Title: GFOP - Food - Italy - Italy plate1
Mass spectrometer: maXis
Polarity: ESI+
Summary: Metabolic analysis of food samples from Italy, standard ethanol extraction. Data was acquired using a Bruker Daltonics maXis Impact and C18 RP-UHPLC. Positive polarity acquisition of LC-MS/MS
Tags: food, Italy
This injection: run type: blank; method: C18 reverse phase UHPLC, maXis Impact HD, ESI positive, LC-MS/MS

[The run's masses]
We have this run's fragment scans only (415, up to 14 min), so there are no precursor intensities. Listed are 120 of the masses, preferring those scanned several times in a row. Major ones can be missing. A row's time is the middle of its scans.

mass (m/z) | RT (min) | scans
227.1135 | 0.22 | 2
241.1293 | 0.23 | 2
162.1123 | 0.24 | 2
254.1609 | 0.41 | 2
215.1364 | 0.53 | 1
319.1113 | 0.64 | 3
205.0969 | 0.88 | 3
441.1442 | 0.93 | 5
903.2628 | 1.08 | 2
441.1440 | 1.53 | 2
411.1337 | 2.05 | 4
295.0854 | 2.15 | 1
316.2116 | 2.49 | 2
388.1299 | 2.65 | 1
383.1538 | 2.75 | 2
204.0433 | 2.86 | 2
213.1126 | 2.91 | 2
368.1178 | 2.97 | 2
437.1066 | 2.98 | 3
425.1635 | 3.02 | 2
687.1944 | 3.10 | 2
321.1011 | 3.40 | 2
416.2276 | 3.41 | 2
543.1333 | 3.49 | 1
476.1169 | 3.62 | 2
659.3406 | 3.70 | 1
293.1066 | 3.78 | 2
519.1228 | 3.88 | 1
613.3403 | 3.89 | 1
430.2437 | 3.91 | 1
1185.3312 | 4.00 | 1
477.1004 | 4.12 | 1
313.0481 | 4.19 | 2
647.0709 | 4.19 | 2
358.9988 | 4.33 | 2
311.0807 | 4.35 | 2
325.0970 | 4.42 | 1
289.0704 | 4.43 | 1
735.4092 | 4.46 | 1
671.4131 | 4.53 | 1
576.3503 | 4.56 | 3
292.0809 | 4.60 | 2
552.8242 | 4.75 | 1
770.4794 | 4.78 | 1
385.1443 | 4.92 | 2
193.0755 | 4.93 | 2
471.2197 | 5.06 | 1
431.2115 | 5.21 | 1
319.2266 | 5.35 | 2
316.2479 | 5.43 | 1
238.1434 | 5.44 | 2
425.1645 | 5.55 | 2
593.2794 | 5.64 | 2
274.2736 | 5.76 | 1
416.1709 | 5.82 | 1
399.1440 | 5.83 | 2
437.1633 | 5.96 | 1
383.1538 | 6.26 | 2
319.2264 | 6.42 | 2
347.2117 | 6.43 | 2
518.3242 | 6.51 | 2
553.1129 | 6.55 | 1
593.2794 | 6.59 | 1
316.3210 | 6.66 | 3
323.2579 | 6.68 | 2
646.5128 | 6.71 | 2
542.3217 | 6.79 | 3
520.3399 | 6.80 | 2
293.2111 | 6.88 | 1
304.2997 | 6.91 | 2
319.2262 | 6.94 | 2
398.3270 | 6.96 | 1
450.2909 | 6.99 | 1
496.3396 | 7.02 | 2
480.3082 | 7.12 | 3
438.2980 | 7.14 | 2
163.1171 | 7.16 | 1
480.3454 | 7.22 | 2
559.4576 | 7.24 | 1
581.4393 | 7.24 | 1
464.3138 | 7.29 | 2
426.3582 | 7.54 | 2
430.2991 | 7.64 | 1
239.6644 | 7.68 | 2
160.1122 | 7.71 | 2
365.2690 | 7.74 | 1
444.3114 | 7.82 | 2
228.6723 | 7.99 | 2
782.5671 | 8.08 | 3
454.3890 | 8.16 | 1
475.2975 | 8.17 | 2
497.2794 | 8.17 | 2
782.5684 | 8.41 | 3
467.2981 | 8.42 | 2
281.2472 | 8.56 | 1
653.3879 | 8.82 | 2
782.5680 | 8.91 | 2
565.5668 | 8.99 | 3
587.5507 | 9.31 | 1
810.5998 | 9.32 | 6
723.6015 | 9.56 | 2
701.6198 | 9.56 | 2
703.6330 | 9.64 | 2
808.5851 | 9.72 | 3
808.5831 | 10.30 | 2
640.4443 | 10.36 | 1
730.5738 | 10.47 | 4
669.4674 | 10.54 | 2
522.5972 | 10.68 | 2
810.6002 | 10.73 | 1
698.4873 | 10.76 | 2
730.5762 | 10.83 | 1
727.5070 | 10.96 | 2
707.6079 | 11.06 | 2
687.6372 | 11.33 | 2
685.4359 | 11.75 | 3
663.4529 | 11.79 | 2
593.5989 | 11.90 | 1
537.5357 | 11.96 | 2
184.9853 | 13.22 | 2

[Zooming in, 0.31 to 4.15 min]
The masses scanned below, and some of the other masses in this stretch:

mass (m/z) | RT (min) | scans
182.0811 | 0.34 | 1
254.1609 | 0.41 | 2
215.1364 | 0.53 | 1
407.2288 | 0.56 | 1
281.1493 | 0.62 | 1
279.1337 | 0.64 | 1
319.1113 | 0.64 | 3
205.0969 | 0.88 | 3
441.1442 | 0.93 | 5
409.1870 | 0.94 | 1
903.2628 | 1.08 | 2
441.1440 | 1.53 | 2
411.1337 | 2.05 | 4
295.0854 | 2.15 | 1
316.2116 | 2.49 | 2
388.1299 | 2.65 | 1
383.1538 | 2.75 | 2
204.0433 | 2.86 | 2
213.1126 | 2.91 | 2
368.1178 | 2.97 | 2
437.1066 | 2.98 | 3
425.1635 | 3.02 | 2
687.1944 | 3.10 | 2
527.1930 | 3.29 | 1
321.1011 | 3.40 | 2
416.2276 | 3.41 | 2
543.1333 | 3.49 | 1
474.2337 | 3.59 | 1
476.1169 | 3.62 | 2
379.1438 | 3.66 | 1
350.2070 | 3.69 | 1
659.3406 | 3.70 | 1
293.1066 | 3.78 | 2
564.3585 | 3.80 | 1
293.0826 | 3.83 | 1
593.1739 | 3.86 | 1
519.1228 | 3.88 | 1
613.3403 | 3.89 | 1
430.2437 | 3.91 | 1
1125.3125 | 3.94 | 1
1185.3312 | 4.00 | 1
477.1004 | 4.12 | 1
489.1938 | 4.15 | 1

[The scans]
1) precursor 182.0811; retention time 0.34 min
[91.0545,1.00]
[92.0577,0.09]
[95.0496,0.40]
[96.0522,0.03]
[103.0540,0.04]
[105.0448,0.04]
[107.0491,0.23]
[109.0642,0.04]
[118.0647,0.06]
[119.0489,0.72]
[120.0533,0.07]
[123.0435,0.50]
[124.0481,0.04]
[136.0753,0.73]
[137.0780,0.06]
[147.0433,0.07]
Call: [M+H]+, C9H11NO3, NC(Cc1ccc(O)cc1)C(=O)O, Tyrosine [level 2].
Assigned peaks: 91.0545 C7H7+ benzyl/tropylium; 95.0496 C6H7O+ from *c1ccc(O)cc1; 103.0540 C8H7+ (CH5NO3 lost); 107.0491 C7H7O+ hydroxybenzyl; 109.0642 C7H9O+ from *Cc1ccc(O)cc1; 118.0647 C8H8N+ (CH2O2 + H2O lost); 119.0489 C8H7O+ (CH5NO2 lost); 123.0435 C7H7O2+ (C2H5NO lost); 136.0753 C8H10NO+ tyrosine immonium; 147.0433 C9H7O2+ (H2O + NH3 lost)

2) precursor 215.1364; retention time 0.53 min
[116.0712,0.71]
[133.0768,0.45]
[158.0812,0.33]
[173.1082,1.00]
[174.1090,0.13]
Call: No confident formula. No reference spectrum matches.

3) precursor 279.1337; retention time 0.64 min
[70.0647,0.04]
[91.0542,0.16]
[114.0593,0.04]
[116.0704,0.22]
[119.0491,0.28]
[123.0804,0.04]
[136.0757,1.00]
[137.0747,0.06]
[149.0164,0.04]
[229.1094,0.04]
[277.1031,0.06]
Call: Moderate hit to tyrosyl-proline, NC(Cc1ccc(O)cc1)C(=O)N1CCCC1C(=O)O; C14H18N2O4 as [M+H]+. The formula is firmer than the structure.
Assigned peaks: 70.0647 C4H8N+; 91.0542 C7H7+; 116.0704 C5H10NO2+; 119.0491 C8H7O+; 136.0757 C8H10NO+

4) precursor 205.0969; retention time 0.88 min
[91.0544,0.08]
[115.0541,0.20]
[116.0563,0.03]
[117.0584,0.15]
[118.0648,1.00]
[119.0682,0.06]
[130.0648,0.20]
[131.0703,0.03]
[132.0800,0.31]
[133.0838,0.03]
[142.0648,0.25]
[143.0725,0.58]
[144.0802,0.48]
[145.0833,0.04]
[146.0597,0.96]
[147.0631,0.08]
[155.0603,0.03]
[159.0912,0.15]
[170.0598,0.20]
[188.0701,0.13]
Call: Putatively Tryptophan (C11H12N2O2, [M+H]+): NC(Cc1c[nH]c2ccccc12)C(=O)O.
Assigned peaks: 91.0544 C7H7+; 115.0541 C9H7+ (C2H6N2O2 lost); 118.0648 C8H8N+ from *c1c[nH]c2ccccc12; 130.0648 C9H8N+ indolylmethyl (quinolinium); 132.0800 C9H10N+ from *Cc1c[nH]c2ccccc12; 142.0648 C10H8N+ (CH5NO2 lost); 143.0725 C10H9N+•; 144.0802 C10H10N+ (CH3NO2 lost); 146.0597 C9H8NO+ (C2H5NO lost); 159.0912 C10H11N2+ tryptophan immonium; 170.0598 C11H8NO+ (H2O + NH3 lost); 188.0701 C11H10NO2+ (NH3 lost)

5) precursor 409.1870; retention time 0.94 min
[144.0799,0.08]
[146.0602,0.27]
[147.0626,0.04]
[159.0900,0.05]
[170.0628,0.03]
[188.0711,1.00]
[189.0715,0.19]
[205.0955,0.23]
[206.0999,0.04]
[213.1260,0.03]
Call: Comes out with scan 4, and together they fit one molecule, C11H12N2O2, as [M+H]+ there and [2M+H]+ here. So this ion is probably C22H25N4O4+.
Assigned peaks: 144.0799 C10H10N+; 146.0602 C9H8NO+; 188.0711 C11H10NO2+

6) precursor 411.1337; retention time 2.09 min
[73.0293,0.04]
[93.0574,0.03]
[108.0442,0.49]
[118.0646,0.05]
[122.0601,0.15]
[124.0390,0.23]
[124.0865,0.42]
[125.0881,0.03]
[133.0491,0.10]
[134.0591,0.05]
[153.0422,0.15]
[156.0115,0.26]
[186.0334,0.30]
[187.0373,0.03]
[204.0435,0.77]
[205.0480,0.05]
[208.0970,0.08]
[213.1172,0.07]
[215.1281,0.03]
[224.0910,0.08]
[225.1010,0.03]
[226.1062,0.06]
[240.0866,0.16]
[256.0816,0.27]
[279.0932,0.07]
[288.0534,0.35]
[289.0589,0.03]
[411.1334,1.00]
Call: Likely formula C17H22N4O6S ([M+H]+, ion C17H23N4O6S+). (p = 0.91).
Candidates for C17H22N4O6S [M+H]+, with the chance of each: Cc1cc(C)nc(NS(=O)(=O)c2ccc(NC3OCC(O)C(O)C3O)cc2)n1 (in silico), p=16%; Cc1cc(C)nc(NS(=O)(=O)c2ccc(NC3OC(CO)C(O)C3O)cc2)n1 (in silico), p=4%; not listed, p=80%
Assigned peaks: 73.0293 C3H5O2+; 108.0442 C6H6NO+; 118.0646 C8H8N+; 122.0601 C7H8NO+; 124.0390 C6H6NO2+; 124.0865 C6H10N3+; 133.0491 C5H9O4+; 134.0591 C8H8NO+; 153.0422 C7H7NO3+•; 156.0115 C6H6NO2S+; 208.0970 C11H14NO3+; 213.1172 C9H17N4S+; 224.0910 C11H14NO4+; 226.1062 C11H16NO4+; 240.0866 C11H14NO5+; 256.0816 C11H14NO6+; 288.0534 C11H14NO6S+; 411.1334 C17H23N4O6S+ (precursor)

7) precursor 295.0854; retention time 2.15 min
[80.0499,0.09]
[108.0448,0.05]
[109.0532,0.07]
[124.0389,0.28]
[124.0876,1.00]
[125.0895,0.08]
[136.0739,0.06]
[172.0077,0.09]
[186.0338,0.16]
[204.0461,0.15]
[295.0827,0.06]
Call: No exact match. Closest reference: Sulfisomidine, Cc1cc(NS(=O)(=O)c2ccc(N)cc2)nc(C)n1 ([M+H]+ 279.0910), shifted by +15.9949 (+O). Likely C12H14N4O3S, observed as [M+H]+. Likely change: an extra oxygen (hydroxylated or oxidized form). The link is tentative.
Assigned peaks: 108.0448 C6H6NO+; 124.0389 C6H6NO2+; 124.0876 C6H10N3+; 186.0338 C6H8N3O2S+; 204.0461 C9H8N4S+•; 295.0827 C12H15N4O3S+ (precursor)

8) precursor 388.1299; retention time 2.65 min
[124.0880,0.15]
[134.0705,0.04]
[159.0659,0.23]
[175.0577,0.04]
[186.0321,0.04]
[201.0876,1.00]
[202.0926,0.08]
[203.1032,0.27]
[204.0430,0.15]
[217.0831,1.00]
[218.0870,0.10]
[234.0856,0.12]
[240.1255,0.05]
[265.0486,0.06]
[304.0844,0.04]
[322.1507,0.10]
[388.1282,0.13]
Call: Likely formula C15H17N9O2S ([M+H]+, ion C15H18N9O2S+). (p = 0.95).
Candidates for C15H17N9O2S [M+H]+, with the chance of each: Cc1cc(C)nc(NS(=O)(=O)c2ccc(Nc3nc(N)nc(N)n3)cc2)n1 (in silico), p=14%; not listed, p=86%
Assigned peaks: 134.0705 C7H8N3+; 159.0659 C8H7N4+; 186.0321 C6H8N3O2S+; 203.1032 C9H11N6+; 217.0831 C9H9N6O+; 322.1507 C15H16N9+ (H2O2S lost); 388.1282 C15H18N9O2S+ (precursor)

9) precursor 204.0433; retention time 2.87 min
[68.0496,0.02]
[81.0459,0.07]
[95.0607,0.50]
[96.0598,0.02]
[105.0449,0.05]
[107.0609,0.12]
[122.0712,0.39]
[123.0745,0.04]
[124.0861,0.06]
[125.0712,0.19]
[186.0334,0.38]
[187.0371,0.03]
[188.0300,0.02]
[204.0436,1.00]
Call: Ion formula C6H10N3O3S+; adduct and structure open. (p = 0.99).
Assigned peaks: 68.0496 C4H6N+; 95.0607 C5H7N2+; 105.0449 C6H5N2+; 107.0609 C6H7N2+ (H3NO3S lost); 122.0712 C6H8N3+ (H2O3S lost); 124.0861 C6H10N3+ (SO3 lost); 125.0712 C6H9N2O+ (HNO2S lost); 186.0334 C6H8N3O2S+ (H2O lost); 204.0436 C6H10N3O3S+ (precursor)

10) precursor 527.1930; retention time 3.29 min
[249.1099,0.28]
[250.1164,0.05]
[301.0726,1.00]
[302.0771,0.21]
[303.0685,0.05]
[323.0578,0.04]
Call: Ranked ion formulas (unconfirmed): C32H28N2NaO4+ 0.43. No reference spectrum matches.

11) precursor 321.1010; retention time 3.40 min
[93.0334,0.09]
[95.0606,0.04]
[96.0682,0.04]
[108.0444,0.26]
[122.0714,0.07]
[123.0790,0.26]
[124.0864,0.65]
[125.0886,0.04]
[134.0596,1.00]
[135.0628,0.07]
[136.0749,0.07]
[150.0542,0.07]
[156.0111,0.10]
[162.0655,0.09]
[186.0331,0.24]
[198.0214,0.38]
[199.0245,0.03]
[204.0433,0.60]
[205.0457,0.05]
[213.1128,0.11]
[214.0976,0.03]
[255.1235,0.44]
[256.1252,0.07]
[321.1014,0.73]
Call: [M+H]+ of N4-Acetylsulfamethazine (C14H16N4O3S); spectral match. CC(=O)Nc1ccc(S(=O)(=O)Nc2nc(C)cc(C)n2)cc1.
Assigned peaks: 122.0714 C6H8N3+ from *Nc1nc(C)cc(C)n1; 123.0790 C6H9N3+•; 124.0864 C6H10N3+ from *Nc1nc(C)cc(C)n1; 134.0596 C8H8NO+ from *c1ccc(NC(C)=O)cc1; 136.0749 C8H10NO+ from *c1ccc(NC(C)=O)cc1; 150.0542 C8H8NO2+; 156.0111 C6H6NO2S+; 162.0655 C8H8N3O+; 186.0331 C6H8N3O2S+ from *S(=O)(=O)Nc1nc(C)cc(C)n1; 198.0214 C8H8NO3S+ from *S(=O)(=O)c1ccc(NC(C)=O)cc1; 204.0433 C6H10N3O3S+; 213.1128 C12H13N4+; 214.0976 C12H12N3O+; 255.1235 C14H15N4O+ (H2O2S lost); 321.1014 C14H17N4O3S+ (precursor)

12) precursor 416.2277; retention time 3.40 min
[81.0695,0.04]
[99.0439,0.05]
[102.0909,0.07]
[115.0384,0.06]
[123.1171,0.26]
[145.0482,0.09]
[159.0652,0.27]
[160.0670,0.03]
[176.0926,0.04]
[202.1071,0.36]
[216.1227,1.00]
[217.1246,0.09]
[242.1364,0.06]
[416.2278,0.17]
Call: Likely formula C20H33NO8 ([M+H]+, ion C20H34NO8+). (p = 0.98).
Candidates for C20H33NO8 [M+H]+, with the chance of each: COC(=O)CCC(=O)OCCN1C(C)(C)CC(OC(=O)CCC(=O)O)CC1(C)C (in silico), p=17%; not listed, p=83%
Assigned peaks: 99.0439 C5H7O2+; 102.0909 C5H12NO+; 115.0384 C5H7O3+; 123.1171 C9H15+; 159.0652 C7H11O4+; 202.1071 C9H16NO4+; 216.1227 C10H18NO4+; 416.2278 C20H34NO8+ (precursor)

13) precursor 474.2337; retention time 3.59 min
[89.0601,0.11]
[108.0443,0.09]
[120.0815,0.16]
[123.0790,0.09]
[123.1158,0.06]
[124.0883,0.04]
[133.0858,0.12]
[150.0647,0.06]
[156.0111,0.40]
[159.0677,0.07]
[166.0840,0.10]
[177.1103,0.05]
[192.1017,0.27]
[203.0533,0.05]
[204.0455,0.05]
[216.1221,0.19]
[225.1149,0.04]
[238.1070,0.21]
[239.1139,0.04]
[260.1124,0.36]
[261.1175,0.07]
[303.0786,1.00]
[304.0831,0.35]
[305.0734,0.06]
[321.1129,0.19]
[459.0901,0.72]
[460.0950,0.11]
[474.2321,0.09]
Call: Low-mass fragments fit 133.0858 C6H13O3+, 123.1158 C9H15+, 120.0815 C8H10N+, 108.0443 C6H6NO+, 89.0601 C4H9O2+. No confident formula. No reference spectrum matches.

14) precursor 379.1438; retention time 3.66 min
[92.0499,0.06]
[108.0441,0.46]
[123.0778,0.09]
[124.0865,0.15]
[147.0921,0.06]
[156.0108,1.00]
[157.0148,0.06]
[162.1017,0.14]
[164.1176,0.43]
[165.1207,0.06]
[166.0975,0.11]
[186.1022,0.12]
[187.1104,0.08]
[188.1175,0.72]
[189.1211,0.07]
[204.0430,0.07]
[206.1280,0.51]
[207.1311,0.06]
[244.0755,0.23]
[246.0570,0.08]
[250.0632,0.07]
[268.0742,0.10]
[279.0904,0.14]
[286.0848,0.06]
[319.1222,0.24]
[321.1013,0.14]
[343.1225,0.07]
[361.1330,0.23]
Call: Likely formula C17H22N4O4S ([M+H]+, ion C17H23N4O4S+). (p = 0.96). Likely class: Benzene and substituted derivatives.
Assigned peaks: 92.0499 C6H6N+; 108.0441 C6H6NO+; 124.0865 C6H10N3+; 147.0921 C9H11N2+; 156.0108 C6H6NO2S+; 162.1017 C9H12N3+; 164.1176 C9H14N3+; 166.0975 C8H12N3O+; 186.1022 C11H12N3+; 188.1175 C11H14N3+; 204.0430 C6H10N3O3S+; 206.1280 C11H16N3O+; 244.0755 C9H14N3O3S+; 246.0570 C13H12NO2S+; 250.0632 C11H12N3O2S+; 268.0742 C11H14N3O3S+; 279.0904 C12H15N4O2S+; 286.0848 C11H16N3O4S+ (C6H7N lost); 319.1222 C15H19N4O2S+ (C2H4O2 lost); 321.1013 C14H17N4O3S+ (C3H6O lost); 343.1225 C17H19N4O2S+ (2 H2O lost); 361.1330 C17H21N4O3S+ (H2O lost)

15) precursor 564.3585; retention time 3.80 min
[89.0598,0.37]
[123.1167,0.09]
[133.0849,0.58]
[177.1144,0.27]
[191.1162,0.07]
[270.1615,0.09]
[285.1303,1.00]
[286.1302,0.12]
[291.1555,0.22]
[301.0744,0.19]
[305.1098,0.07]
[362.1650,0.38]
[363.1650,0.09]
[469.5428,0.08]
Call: Best ion formula, uncertain: C24H54NO13+. (p = 0.73).
Assigned peaks: 89.0598 C4H9O2+; 123.1167 C9H15+; 133.0849 C6H13O3+; 177.1144 C11H15NO+•; 362.1650 C12H28NO11+

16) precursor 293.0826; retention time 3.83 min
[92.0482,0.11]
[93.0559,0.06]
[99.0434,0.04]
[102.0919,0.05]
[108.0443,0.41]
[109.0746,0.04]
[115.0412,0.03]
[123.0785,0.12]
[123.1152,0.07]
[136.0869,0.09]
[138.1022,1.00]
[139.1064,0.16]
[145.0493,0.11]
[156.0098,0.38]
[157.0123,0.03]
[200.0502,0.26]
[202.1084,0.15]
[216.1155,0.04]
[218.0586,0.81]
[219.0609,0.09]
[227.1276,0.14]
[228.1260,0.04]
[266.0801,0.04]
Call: Low-mass fragments fit 138.1022 C7H12N3+. No confident formula. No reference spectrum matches.

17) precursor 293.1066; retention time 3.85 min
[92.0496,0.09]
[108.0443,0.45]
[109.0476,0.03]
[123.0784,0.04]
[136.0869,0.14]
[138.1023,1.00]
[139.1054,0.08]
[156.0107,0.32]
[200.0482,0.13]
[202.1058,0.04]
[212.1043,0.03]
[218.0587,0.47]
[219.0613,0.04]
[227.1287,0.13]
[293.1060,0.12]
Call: Likely formula C13H16N4O2S ([M+H]+, ion C13H17N4O2S+). (p = 1.00).
Candidates for C13H16N4O2S [M+H]+, with the chance of each: 4-amino-N-(4,5,6-trimethylpyrimidin-2-yl)benzenesulfonamide, Cc1nc(NS(=O)(=O)c2ccc(N)cc2)nc(C)c1C, p=18%; CCc1cc(C)nc(NS(=O)(=O)c2ccc(N)cc2)n1, p=8%; not listed, p=74%
Assigned peaks: 92.0496 C6H6N+; 108.0443 C6H6NO+; 136.0869 C7H10N3+; 138.1023 C7H12N3+; 156.0107 C6H6NO2S+; 200.0482 C7H10N3O2S+ (C6H7N lost); 227.1287 C13H15N4+ (H2O2S lost); 293.1060 C13H17N4O2S+ (precursor)

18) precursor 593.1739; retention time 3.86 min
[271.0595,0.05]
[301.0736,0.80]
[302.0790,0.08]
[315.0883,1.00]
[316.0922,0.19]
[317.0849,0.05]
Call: Ranked ion formulas (unconfirmed): C28H30N2NaO11+ 0.15. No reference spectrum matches.

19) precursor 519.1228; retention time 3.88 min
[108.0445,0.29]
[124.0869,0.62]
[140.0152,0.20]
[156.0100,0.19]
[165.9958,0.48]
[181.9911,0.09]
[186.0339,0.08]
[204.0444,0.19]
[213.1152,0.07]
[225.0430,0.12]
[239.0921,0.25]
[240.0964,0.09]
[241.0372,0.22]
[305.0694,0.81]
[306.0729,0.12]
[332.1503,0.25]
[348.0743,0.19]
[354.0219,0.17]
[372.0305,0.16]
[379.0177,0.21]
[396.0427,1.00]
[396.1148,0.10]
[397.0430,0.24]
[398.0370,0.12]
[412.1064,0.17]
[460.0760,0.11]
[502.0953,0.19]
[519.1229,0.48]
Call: Likely formula C20H22N8O5S2 ([M+H]+, ion C20H23N8O5S2+). (p = 0.98).
Candidates for C20H22N8O5S2 [M+H]+, with the chance of each: Cc1cc(C)nc(NS(=O)(=O)c2ccc(NC(=O)Nc3ccc(S(=O)(=O)N=C(N)N)cc3)cc2)n1 (in silico), p=16%; not listed, p=84%
Assigned peaks: 108.0445 C6H6NO+; 124.0869 C6H10N3+; 140.0152 C4H4N4S+•; 156.0100 C4H4N4OS+•; 165.9958 C7H4NO2S+; 181.9911 C7H4NO3S+; 225.0430 C8H9N4O2S+; 379.0177 C14H11N4O5S2+; 396.0427 C14H14N5O5S2+; 397.0430 C18H13N4O3S2+; 398.0370 C17H12N5O3S2+; 412.1064 C19H18N5O4S+; 460.0760 C19H18N5O5S2+ (CH5N3 lost); 502.0953 C20H20N7O5S2+ (NH3 lost); 519.1229 C20H23N8O5S2+ (precursor)

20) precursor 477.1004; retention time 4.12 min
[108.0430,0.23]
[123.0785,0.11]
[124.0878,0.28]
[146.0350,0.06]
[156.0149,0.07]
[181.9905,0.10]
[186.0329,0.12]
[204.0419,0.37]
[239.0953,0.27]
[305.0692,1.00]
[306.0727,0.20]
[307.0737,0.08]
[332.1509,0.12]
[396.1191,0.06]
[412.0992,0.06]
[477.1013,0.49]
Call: Best ion formula, uncertain: C22H21O12+. A better scan would help confirm this.

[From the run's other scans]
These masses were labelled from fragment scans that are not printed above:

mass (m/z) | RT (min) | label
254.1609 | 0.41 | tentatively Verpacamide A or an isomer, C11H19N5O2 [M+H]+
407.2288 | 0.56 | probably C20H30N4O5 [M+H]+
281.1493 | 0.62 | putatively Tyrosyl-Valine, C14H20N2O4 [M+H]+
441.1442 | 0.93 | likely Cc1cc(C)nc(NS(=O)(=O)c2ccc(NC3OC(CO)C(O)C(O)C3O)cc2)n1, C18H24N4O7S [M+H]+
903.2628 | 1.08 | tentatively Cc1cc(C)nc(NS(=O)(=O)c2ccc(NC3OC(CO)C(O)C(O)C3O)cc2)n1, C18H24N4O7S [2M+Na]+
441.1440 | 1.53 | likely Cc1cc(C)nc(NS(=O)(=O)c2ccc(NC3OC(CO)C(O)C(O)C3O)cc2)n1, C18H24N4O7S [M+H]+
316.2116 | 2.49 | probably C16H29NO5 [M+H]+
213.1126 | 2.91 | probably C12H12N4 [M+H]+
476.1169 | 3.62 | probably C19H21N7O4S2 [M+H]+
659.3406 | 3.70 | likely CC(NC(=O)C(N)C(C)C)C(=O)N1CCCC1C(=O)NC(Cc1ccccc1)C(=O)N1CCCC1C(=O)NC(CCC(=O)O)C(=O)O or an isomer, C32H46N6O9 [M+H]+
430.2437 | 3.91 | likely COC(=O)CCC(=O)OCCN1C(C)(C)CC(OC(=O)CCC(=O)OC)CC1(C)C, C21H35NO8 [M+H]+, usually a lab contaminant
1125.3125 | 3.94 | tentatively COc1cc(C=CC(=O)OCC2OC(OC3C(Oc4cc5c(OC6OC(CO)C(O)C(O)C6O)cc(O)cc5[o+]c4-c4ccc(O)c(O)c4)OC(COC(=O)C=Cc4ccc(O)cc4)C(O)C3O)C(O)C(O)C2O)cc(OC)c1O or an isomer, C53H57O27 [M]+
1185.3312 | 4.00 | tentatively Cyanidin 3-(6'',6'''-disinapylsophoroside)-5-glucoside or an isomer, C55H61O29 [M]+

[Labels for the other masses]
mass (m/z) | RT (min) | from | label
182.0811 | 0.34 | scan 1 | putatively Tyrosine, C9H11NO3 [M+H]+
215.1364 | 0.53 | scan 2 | unlabelled
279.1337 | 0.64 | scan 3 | tentatively tyrosyl-proline or an isomer, C14H18N2O4 [M+H]+
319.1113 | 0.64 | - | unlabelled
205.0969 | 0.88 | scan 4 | putatively Tryptophan, C11H12N2O2 [M+H]+
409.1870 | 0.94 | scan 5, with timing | probably [2M+H]+ of the molecule that gives 205.0969 (putatively Tryptophan)
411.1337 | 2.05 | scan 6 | probably C17H22N4O6S [M+H]+
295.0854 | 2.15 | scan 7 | probably C12H14N4O3S [M+H]+
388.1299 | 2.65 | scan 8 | probably C15H17N9O2S [M+H]+
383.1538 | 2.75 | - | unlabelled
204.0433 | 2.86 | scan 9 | C6H10N3O3S+
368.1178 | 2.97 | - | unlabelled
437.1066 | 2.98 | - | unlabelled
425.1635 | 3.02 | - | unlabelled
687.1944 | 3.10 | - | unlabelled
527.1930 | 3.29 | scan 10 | unlabelled
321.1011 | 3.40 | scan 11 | putatively N4-Acetylsulfamethazine, C14H16N4O3S [M+H]+
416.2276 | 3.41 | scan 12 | probably C20H33NO8 [M+H]+
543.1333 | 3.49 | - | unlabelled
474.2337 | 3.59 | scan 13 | unlabelled
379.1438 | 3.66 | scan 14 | probably C17H22N4O4S [M+H]+
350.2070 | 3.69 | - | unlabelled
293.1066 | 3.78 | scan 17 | probably C13H16N4O2S [M+H]+
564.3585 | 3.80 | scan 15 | tentatively C24H54NO13+
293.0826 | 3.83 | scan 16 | unlabelled
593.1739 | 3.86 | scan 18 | unlabelled
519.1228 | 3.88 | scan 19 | probably C20H22N8O5S2 [M+H]+
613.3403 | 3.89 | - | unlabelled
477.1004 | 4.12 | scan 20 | tentatively C22H21O12+
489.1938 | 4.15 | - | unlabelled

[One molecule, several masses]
- At 0.88 min, 2 masses probably come from one molecule, putatively Tryptophan (C11H12N2O2): 205.0969 [M+H]+ and 409.1870 [2M+H]+.